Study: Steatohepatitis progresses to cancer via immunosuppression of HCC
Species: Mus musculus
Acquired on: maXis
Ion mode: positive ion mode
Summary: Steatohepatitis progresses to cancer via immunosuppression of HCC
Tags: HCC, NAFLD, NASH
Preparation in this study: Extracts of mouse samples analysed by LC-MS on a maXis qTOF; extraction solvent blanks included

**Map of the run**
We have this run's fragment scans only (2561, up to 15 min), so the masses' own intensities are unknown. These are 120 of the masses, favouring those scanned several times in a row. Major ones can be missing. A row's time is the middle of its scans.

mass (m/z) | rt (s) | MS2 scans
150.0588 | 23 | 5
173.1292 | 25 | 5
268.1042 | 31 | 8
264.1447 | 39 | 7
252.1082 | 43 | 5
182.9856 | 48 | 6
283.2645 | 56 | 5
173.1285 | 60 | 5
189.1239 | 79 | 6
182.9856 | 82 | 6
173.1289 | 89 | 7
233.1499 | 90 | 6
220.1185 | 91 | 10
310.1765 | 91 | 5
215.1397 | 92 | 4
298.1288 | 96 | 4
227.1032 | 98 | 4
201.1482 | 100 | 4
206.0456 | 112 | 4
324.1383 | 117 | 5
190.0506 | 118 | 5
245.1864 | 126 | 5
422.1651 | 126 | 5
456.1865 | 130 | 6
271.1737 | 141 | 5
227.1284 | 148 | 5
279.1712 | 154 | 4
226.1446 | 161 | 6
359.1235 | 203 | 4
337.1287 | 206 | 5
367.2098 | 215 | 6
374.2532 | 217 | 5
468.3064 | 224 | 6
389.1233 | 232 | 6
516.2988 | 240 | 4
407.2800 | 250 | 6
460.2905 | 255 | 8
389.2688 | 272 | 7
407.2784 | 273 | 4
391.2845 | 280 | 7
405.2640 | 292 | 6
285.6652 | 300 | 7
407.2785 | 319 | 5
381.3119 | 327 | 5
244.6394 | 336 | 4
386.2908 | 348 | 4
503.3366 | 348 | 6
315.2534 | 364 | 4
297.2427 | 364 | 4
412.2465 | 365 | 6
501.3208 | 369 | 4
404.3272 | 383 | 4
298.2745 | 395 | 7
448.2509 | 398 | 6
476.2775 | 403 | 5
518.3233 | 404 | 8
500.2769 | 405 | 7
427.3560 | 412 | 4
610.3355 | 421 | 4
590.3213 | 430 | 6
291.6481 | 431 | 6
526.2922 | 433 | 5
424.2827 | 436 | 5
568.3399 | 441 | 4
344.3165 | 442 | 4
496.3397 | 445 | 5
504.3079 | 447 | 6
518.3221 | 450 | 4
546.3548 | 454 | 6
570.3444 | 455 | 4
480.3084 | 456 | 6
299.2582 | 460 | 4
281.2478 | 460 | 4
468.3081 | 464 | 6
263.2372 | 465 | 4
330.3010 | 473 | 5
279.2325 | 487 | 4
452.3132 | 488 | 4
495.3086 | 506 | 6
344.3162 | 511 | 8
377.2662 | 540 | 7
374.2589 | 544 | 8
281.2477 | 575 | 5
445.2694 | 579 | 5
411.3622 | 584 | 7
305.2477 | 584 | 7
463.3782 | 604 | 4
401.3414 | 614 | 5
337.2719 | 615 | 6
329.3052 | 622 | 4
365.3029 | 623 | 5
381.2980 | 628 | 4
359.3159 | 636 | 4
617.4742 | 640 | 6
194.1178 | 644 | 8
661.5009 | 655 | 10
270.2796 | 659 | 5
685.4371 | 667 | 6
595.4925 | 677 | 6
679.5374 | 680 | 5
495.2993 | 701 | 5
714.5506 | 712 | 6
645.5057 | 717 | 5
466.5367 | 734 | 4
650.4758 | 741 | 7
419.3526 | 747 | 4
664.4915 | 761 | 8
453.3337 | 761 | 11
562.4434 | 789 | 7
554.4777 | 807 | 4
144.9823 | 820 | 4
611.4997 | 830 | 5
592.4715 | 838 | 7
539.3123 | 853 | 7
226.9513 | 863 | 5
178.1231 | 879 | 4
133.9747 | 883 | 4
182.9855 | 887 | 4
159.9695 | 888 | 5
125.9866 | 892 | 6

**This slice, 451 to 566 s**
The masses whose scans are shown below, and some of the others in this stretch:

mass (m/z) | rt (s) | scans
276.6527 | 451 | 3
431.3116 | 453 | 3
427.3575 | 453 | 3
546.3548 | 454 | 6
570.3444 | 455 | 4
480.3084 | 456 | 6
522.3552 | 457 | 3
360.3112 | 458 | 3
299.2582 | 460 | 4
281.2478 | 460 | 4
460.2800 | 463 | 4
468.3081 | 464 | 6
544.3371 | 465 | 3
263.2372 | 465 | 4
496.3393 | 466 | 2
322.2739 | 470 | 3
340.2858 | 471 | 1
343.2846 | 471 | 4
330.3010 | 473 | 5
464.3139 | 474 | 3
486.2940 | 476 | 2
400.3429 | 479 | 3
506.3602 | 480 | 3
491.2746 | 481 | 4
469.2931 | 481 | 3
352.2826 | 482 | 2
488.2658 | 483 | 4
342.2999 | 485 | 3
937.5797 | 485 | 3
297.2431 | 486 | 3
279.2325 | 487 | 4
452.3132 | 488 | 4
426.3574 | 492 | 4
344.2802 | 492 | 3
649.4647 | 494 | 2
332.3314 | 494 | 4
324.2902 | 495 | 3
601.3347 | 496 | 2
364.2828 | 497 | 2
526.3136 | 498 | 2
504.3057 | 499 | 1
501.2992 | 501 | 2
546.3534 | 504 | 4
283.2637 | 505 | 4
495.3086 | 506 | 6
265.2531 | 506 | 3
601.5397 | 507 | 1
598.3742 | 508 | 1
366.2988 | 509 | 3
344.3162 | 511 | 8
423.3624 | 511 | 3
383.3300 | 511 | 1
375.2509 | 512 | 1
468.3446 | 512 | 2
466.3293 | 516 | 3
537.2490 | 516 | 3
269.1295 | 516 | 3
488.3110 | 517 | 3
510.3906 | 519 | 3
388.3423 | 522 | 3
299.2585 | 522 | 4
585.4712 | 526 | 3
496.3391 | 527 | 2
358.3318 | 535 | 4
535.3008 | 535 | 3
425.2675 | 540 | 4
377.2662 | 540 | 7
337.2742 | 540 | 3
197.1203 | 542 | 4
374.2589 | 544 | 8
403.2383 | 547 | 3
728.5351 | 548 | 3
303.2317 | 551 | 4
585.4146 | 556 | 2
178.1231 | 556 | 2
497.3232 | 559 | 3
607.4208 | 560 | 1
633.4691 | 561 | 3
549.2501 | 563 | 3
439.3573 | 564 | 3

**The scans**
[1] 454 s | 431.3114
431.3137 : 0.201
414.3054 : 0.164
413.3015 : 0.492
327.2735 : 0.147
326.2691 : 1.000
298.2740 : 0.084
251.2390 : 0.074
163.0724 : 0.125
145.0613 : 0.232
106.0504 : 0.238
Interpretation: Likely formula C22H42N2O6 ([M+H]+, ion C22H43N2O6+).
Chance of each structure for C22H42N2O6 [M+H]+: N-3-hydroxy-13-methyl-hexadecanoyl glycyl-serine, CC(C)CCCCCCCCCCCC(O)CC(=O)NCC(=O)NC(CO)C(=O)O 0.46 | CCCCCCCCCCCCCCC(O)CC(=O)NCC(=O)NC(CO)C(=O)O (in silico) 0.04 | not listed 0.50
Annotated peaks: 106.0504 C3H8NO3+ | 145.0613 C5H9N2O3+ | 163.0724 C5H11N2O4+ | 251.2390 C17H31O+ loss of C5H12N2O5 | 298.2740 C18H36NO2+ loss of C4H7NO4 | 326.2691 C19H36NO3+ loss of C3H7NO3 | 413.3015 C22H41N2O5+ loss of H2O | 431.3137 C22H43N2O6+ precursor

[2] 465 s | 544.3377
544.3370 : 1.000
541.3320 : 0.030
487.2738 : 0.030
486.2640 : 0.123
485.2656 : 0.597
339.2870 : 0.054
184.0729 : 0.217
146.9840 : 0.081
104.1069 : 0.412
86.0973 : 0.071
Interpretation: Likely formula C26H52NO7P ([M+Na]+, ion C26H52NNaO7P+).
Annotated peaks: 86.0973 C5H12N+ | 104.1069 C5H14NO+ | 146.9840 C4H4O4P+ | 339.2870 C19H40NaO3+ | 485.2656 C23H43NaO7P+ loss of C3H9N | 544.3370 C26H52NNaO7P+ precursor

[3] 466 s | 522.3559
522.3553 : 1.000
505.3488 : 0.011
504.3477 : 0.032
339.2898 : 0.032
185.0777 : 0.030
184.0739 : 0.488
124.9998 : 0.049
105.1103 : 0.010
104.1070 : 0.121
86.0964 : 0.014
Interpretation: Lipid: LPC 18:1 (C26H52NO7P, [M+H]+).
Annotated peaks: 104.1070 C5H14NO+ | 124.9998 C2H6O4P+ | 184.0739 C5H15NO4P+ | 339.2898 C21H39O3+ loss of C5H14NO4P | 504.3477 C26H51NO6P+ loss of H2O | 522.3553 C26H53NO7P+ precursor

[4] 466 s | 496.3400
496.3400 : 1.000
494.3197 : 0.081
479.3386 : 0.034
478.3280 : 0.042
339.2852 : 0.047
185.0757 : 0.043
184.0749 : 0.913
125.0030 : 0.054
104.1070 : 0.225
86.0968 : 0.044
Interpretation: lysophosphatidylcholine; LPC 16:0; C24H50NO7P; [M+H]+. Branching and the place of the chain on the backbone are not determined.
Annotated peaks: 86.0968 C5H12N+ | 104.1070 C5H14NO+ | 496.3400 C24H51NO7P+ precursor

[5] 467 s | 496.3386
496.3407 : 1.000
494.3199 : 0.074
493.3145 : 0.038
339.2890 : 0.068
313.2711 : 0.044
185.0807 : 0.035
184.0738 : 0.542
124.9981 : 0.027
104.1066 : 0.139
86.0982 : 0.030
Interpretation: Level 3: LPC 16:0 | C24H50NO7P | [M+H]+. Branching and the place of the chain on the backbone are not determined.
Annotated peaks: 104.1066 C5H14NO+ | 184.0738 C5H15NO4P+ | 185.0807 C9H13O4+ | 339.2890 C21H39O3+ | 496.3407 C24H51NO7P+ precursor

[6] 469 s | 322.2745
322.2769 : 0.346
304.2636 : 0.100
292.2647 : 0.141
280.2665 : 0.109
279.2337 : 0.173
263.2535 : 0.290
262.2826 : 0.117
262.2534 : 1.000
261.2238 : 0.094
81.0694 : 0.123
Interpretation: The ion is C20H36NO2+.
Annotated peaks: 81.0694 C6H9+ | 262.2534 C18H32N+ loss of C2H4O2 | 279.2337 C18H31O2+ loss of C2H5N | 292.2647 C19H34NO+ loss of CH2O | 304.2636 C20H34NO+ loss of H2O | 322.2769 C20H36NO2+ precursor

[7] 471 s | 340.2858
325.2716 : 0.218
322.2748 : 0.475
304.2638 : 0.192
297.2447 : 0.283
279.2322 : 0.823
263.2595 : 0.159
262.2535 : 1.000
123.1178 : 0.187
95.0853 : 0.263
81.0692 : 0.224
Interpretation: Likely the lipid Cer 20:2;O2 (C20H37NO3, [M+H]+).
Annotated peaks: 81.0692 C6H9+ | 95.0853 C7H11+ | 123.1178 C9H15+ | 262.2535 C18H32N+ loss of C2H6O3 | 279.2322 C18H31O2+ loss of C2H7NO | 297.2447 C18H33O3+ loss of C2H5N | 304.2638 C20H34NO+ loss of 2 H2O | 322.2748 C20H36NO2+ loss of H2O

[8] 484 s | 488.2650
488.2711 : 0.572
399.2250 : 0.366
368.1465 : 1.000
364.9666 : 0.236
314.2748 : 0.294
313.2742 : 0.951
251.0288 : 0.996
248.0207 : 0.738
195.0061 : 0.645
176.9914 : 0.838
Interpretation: No annotation.

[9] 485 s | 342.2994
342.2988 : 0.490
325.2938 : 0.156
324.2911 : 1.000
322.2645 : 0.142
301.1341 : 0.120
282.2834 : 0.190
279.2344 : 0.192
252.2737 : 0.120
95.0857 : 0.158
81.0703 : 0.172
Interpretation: The ion is C20H40NO3+.
Annotated peaks: 81.0703 C6H9+ | 95.0857 C7H11+ | 324.2911 C20H38NO2+ loss of H2O | 342.2988 C20H40NO3+ precursor

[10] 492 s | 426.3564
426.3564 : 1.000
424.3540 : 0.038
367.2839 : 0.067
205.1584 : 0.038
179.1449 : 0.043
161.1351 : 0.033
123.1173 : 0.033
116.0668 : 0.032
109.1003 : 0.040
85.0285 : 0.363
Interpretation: The ion is C25H48NO4+. A better scan would help confirm this.
Annotated peaks: 85.0285 C4H5O2+ | 123.1173 C9H15+ | 205.1584 C14H21O+ | 367.2839 C22H39O4+ loss of C3H9N | 426.3564 C25H48NO4+ precursor

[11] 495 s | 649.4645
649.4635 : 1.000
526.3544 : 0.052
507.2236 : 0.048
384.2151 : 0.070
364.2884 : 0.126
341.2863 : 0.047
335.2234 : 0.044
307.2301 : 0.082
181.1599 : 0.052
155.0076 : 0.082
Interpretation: Ion formula probably C36H66NaO8+. This ion alone may not settle the call.

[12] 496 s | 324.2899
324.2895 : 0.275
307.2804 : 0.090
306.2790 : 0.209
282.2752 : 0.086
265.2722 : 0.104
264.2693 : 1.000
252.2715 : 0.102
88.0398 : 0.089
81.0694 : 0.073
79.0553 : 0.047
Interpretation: The ion is C20H38NO2+. A better scan would help confirm this.
Annotated peaks: 79.0553 C6H7+ | 81.0694 C6H9+ | 88.0398 C3H6NO2+ | 264.2693 C18H34N+ loss of C2H4O2 | 306.2790 C20H36NO+ loss of H2O | 324.2895 C20H38NO2+ precursor

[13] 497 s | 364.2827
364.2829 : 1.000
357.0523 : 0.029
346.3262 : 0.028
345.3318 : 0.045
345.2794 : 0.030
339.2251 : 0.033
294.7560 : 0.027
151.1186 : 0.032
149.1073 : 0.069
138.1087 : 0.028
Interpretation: The ion is C20H39NNaO3+. This ion alone may not settle the call.

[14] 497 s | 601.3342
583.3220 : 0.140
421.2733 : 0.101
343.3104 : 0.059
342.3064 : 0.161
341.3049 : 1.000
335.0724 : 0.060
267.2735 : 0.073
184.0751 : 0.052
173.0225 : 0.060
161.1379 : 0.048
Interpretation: Likely the lipid LPI 18:0 (C27H53O12P, [M+H]+). A better scan would help confirm this.
Annotated peaks: 341.3049 C21H41O3+ | 421.2733 C21H42O6P+ loss of C6H12O6

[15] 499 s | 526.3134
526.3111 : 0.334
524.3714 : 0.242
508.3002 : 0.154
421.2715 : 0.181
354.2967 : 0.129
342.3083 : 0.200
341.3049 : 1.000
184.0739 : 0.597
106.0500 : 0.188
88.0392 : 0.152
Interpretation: Tentatively the lipid LPS 18:0 (C24H48NO9P, [M+H]+).
Annotated peaks: 88.0392 C3H6NO2+ | 106.0500 C3H8NO3+ | 184.0739 C5H15NO4P+ | 341.3049 C21H41O3+ loss of C3H8NO6P | 421.2715 C21H42O6P+ loss of C3H7NO3 | 526.3111 C24H49NO9P+ precursor

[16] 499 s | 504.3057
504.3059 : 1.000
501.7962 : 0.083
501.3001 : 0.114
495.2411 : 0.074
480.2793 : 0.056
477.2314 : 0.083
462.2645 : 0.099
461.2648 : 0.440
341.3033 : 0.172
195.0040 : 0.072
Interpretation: Ion formula probably C23H48NNaO7P+. A better scan would help confirm this.

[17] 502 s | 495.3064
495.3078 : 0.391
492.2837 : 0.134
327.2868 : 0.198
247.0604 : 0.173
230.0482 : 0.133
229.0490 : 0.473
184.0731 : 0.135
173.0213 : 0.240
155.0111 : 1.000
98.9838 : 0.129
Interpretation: Tentatively the lipid LPG O-18:2 (C24H47O8P, [M+H]+).
Annotated peaks: 98.9838 H4O4P+ | 155.0111 C3H8O5P+ | 173.0213 C3H10O6P+ | 495.3078 C24H48O8P+ precursor

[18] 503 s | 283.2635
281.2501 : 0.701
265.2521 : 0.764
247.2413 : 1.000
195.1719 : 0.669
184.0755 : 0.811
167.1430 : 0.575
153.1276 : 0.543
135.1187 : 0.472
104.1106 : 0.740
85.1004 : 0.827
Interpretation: Unknown.

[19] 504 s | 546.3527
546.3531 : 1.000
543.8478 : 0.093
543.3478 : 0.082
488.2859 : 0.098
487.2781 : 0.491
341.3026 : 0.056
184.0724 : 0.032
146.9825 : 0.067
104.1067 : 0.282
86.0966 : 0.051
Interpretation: Tentatively the lipid LPC 18:0 (C26H54NO7P, [M+Na]+).

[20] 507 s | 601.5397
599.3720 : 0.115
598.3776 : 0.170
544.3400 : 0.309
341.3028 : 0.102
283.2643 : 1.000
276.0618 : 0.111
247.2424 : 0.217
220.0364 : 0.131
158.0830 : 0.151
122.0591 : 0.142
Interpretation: Ion formula probably C36H73O6+.

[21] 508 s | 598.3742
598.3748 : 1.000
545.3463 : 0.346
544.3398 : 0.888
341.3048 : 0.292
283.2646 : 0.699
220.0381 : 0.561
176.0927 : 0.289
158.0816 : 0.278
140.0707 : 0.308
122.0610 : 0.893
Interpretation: Tentative formulas, best first: C35H52NO7+ 0.63. Assuming C35H52NO7+: assigned product ions: 545.3463 C32H49O7+, 341.3048 C21H41O3+, 283.2646 C18H35O2+, 176.0927 C7H14NO4+, 158.0816 C7H12NO3+, 140.0707 C7H10NO2+, 122.0610 C7H8NO+.

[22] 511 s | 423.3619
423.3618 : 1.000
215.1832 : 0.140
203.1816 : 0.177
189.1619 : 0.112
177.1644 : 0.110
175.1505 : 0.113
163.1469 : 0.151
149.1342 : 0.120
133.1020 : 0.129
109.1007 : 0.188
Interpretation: Ion formula probably C30H47O+.

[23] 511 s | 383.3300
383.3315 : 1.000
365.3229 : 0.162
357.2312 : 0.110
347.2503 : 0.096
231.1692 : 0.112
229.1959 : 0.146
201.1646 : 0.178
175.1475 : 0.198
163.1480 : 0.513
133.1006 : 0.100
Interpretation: Low-mass fragments fit 163.1480 C12H19+.

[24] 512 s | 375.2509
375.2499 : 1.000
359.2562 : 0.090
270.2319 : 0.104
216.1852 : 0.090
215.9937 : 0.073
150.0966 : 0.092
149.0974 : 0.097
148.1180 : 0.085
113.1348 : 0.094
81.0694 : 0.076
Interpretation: Ion formula probably C21H36NaO4+.

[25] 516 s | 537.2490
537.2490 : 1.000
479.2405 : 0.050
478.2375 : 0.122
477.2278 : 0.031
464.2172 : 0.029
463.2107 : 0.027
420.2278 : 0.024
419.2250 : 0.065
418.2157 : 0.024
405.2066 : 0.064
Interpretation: Likely formula C32H32N4O4 ([M+H]+, ion C32H33N4O4+).
Chance of each structure for C32H32N4O4 [M+H]+: CCC1=C(C)C2=CC3=NC(=CC4=NC(=CC5=NC(=CC1=N2)C(C)=C5)C(C)=C4CCC(=O)O)C(CCC(=O)O)=C3C 0.14 | CCC1=C(C)C2=NC1=CC1=NC(=CC3=NC(=CC4=NC(=C2)C(C)=C4C(=O)O)C(CCC(=O)O)=C3C)C(C)=C1CC 0.04 | CC1=C(C)C2=NC1=CC1=NC(=CC3=NC(=CC4=NC(=C2)C(C)=C4C)C(C)=C3CCC(=O)O)C(CCC(=O)O)=C1C (in silico) 0.03 | not listed 0.79
Annotated peaks: 477.2278 C30H29N4O2+ loss of C2H4O2 | 537.2490 C32H33N4O4+ precursor

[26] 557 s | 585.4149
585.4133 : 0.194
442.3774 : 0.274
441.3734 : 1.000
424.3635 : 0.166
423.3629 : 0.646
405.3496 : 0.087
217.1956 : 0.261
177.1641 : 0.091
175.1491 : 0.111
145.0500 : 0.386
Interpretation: Ion formula probably C36H57O6+.
Annotated peaks: 145.0500 C6H9O4+ | 175.1491 C13H19+ | 177.1641 C13H21+ | 217.1956 C16H25+ | 423.3629 C30H47O+ loss of C6H10O5 | 441.3734 C30H49O2+ loss of C6H8O4 | 585.4133 C36H57O6+ precursor

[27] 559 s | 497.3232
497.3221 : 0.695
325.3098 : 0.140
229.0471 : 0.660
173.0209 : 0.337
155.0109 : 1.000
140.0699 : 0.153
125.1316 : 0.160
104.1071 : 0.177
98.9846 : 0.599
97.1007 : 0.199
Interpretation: Low-mass fragments fit 104.1071 C5H14NO+, 97.1007 C7H13+.

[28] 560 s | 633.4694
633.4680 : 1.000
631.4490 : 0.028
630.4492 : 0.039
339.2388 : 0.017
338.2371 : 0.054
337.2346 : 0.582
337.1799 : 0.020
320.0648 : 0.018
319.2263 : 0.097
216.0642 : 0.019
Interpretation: Ion formula probably C36H66NaO7+.
Chance of each structure for C36H66O7 [M+Na]+: CCCCCC=CCC(O)C(O)CCCCCCCC(=O)OC(CCCCCCCC(=O)O)C(O)CC=CCCCCC (in silico) 0.06 | CCCCCC=CCC(O)C(O)CCCCCCCC(=O)OC(CC=CCCCCC)C(O)CCCCCCCC(=O)O (in silico) 0.03 | CCCCCCC(O)CC=CCCCCCCC(O)C(=O)OC(CCCCCCC=CCC(O)CCCCCC)C(=O)O (in silico) 0.03 | not listed 0.88
Annotated peaks: 337.2346 C18H34NaO4+ | 633.4680 C36H66NaO7+ precursor

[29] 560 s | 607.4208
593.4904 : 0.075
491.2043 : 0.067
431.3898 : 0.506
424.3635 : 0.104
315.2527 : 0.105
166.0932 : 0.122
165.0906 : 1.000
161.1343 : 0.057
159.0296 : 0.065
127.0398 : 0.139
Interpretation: The ion is C35H59O8+.
Annotated peaks: 127.0398 C6H7O3+ | 159.0296 C6H7O5+ | 165.0906 C10H13O2+ | 315.2527 C18H35O4+ | 431.3898 C29H51O2+ loss of C6H8O6

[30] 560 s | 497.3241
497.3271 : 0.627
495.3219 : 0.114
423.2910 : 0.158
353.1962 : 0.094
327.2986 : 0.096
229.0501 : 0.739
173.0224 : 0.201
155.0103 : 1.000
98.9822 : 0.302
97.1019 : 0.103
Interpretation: Likely the lipid LPG O-18:1 (C24H49O8P, [M+H]+).

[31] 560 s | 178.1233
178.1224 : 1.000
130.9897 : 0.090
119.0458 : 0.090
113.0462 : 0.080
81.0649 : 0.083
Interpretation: Ion formula probably C11H16NO+. A better scan would help confirm this.

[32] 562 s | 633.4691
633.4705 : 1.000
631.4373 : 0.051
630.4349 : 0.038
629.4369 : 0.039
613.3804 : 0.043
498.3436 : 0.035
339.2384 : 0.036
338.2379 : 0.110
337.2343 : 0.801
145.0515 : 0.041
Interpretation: Ion formula probably C36H66NaO7+.
Annotated peaks: 337.2343 C18H34NaO4+ | 633.4705 C36H66NaO7+ precursor

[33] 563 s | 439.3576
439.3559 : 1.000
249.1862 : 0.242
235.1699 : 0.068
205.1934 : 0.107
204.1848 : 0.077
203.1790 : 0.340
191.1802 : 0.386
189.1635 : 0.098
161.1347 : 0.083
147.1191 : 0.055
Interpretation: The ion is C30H47O2+. A better scan would help confirm this.
Chance of each structure for C30H48O3 [M+H-H2O]+: Oleanolic acid, CC1(C)CCC2(C(=O)O)CCC3(C)C(=CCC4C5(C)CCC(O)C(C)(C)C5CCC43C)C2C1 0.11 | Ursolic acid, CC1CCC2(C(=O)O)CCC3(C)C(=CCC4C5(C)CCC(O)C(C)(C)C5CCC43C)C2C1C 0.10 | CC(C)C1CCC2C3=CCC4C5(C)CCC(O)C(C)(C)C5CCC4(C)C3(C)CCC21C(=O)O 0.06 | Ursolic acid (Malol), CC1CC(C(=O)O)C2CCC3(C)C(=CCC4C5(C)CCC(O)C(C)(C)C5CCC43C)C2C1C 0.05 | Maprounic acid b805169k075, CC1CCC2(C)CCC3(C)C(=CCC4C5(C)CCC(O)C(C)(C)C5CCC43C)C2C1C(=O)O 0.05 | not listed 0.63
Annotated peaks: 189.1635 C14H21+ | 191.1802 C14H23+ | 203.1790 C15H23+ | 235.1699 C15H23O2+ | 249.1862 C16H25O2+ loss of C14H22 | 439.3559 C30H47O2+ precursor

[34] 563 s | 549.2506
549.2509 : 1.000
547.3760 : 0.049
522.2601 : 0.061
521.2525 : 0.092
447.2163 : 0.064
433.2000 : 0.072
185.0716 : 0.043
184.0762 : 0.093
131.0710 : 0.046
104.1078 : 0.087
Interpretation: Low-mass fragments fit 131.0710 C6H11O3+, 104.1078 C5H14NO+.

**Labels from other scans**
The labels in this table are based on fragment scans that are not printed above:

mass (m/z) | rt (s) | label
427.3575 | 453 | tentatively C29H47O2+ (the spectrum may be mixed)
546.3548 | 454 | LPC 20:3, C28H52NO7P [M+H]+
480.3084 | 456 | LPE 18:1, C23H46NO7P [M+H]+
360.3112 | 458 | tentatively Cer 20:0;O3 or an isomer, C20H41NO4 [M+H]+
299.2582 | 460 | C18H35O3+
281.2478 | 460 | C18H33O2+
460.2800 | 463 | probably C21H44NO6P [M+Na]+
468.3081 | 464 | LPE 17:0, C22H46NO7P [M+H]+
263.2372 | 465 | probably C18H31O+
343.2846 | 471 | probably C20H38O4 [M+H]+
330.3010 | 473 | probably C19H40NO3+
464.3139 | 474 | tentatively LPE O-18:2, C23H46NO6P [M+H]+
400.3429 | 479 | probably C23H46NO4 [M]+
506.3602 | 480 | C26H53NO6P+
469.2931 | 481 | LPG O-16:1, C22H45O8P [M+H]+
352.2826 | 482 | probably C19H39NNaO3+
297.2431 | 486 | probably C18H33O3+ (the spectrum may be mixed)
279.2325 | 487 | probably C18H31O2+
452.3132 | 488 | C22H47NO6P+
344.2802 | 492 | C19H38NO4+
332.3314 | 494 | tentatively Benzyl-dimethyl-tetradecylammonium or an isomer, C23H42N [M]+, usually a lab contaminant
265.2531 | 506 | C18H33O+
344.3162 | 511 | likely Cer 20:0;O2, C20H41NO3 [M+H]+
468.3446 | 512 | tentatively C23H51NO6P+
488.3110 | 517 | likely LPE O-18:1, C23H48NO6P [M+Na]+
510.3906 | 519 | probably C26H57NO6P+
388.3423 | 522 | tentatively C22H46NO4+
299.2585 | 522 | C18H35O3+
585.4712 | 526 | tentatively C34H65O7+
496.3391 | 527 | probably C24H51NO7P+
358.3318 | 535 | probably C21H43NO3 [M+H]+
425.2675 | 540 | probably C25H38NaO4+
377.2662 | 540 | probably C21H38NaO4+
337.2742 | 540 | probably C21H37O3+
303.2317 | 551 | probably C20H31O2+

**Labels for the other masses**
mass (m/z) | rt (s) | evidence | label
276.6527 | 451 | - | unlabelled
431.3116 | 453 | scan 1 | probably C22H42N2O6 [M+H]+
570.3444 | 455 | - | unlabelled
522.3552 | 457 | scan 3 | LPC 18:1, C26H52NO7P [M+H]+
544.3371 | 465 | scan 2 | probably C26H52NO7P [M+Na]+
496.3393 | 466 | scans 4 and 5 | LPC 16:0, C24H50NO7P [M+H]+
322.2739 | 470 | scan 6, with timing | probably [M+H-H2O]+ of the molecule that gives 340.2858 (likely Cer 20:2;O2)
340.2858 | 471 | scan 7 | likely Cer 20:2;O2, C20H37NO3 [M+H]+
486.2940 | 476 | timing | probably [M+Na]+ of the molecule that gives 464.3139 (tentatively LPE O-18:2)
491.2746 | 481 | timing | probably [M+Na]+ of the molecule that gives 469.2931 (LPG O-16:1)
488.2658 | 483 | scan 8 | unlabelled
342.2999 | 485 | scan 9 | C20H40NO3+
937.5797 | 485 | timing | probably [2M+H]+ of the molecule that gives 469.2931 (LPG O-16:1)
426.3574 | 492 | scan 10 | probably C25H48NO4+
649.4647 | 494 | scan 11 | tentatively C36H66NaO8+
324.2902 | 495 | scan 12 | probably C20H38NO2+
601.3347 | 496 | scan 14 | likely LPI 18:0, C27H53O12P [M+H]+
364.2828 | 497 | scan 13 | probably C20H39NNaO3+
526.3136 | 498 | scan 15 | tentatively LPS 18:0, C24H48NO9P [M+H]+
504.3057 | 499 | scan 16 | tentatively C23H48NNaO7P+
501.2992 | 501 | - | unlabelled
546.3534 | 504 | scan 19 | tentatively LPC 18:0, C26H54NO7P [M+Na]+
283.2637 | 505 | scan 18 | unlabelled
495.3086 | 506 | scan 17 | tentatively LPG O-18:2, C24H47O8P [M+H]+
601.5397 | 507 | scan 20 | tentatively C36H73O6+
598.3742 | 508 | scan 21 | unlabelled
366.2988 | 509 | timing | probably [M+Na]+ of the molecule that gives 344.3162 (likely Cer 20:0;O2)
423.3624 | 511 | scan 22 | tentatively C30H47O+
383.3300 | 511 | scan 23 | unlabelled
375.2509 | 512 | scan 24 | tentatively C21H36NaO4+
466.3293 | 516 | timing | probably [M+H]+ of the molecule that gives 488.3110 (likely LPE O-18:1)
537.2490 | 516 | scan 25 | probably C32H32N4O4 [M+H]+
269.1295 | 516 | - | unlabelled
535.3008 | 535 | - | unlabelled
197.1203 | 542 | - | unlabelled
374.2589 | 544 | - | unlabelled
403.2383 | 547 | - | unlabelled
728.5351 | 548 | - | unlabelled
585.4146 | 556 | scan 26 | tentatively C36H57O6+
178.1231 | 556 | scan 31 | tentatively C11H16NO+
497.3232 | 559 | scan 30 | likely LPG O-18:1, C24H49O8P [M+H]+
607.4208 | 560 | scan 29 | C35H59O8+
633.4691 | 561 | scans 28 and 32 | tentatively C36H66NaO7+
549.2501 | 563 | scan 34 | unlabelled
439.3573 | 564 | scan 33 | probably C30H47O2+

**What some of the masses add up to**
- At 471 s, 2 masses probably come from one molecule, likely Cer 20:2;O2 (C20H37NO3): 340.2858 [M+H]+ and 322.2739 [M+H-H2O]+.
- At 474 s, 2 masses probably come from one molecule, tentatively LPE O-18:2 (C23H46NO6P): 464.3139 [M+H]+ and 486.2940 [M+Na]+.
- At 481 s, 3 masses probably come from one molecule, LPG O-16:1 (C22H45O8P): 469.2931 [M+H]+, 491.2746 [M+Na]+ and 937.5797 [2M+H]+.
- At 511 s, 2 masses probably come from one molecule, likely Cer 20:0;O2 (C20H41NO3): 344.3162 [M+H]+ and 366.2988 [M+Na]+.
- At 517 s, 2 masses probably come from one molecule, likely LPE O-18:1 (C23H48NO6P): 488.3110 [M+Na]+ and 466.3293 [M+H]+.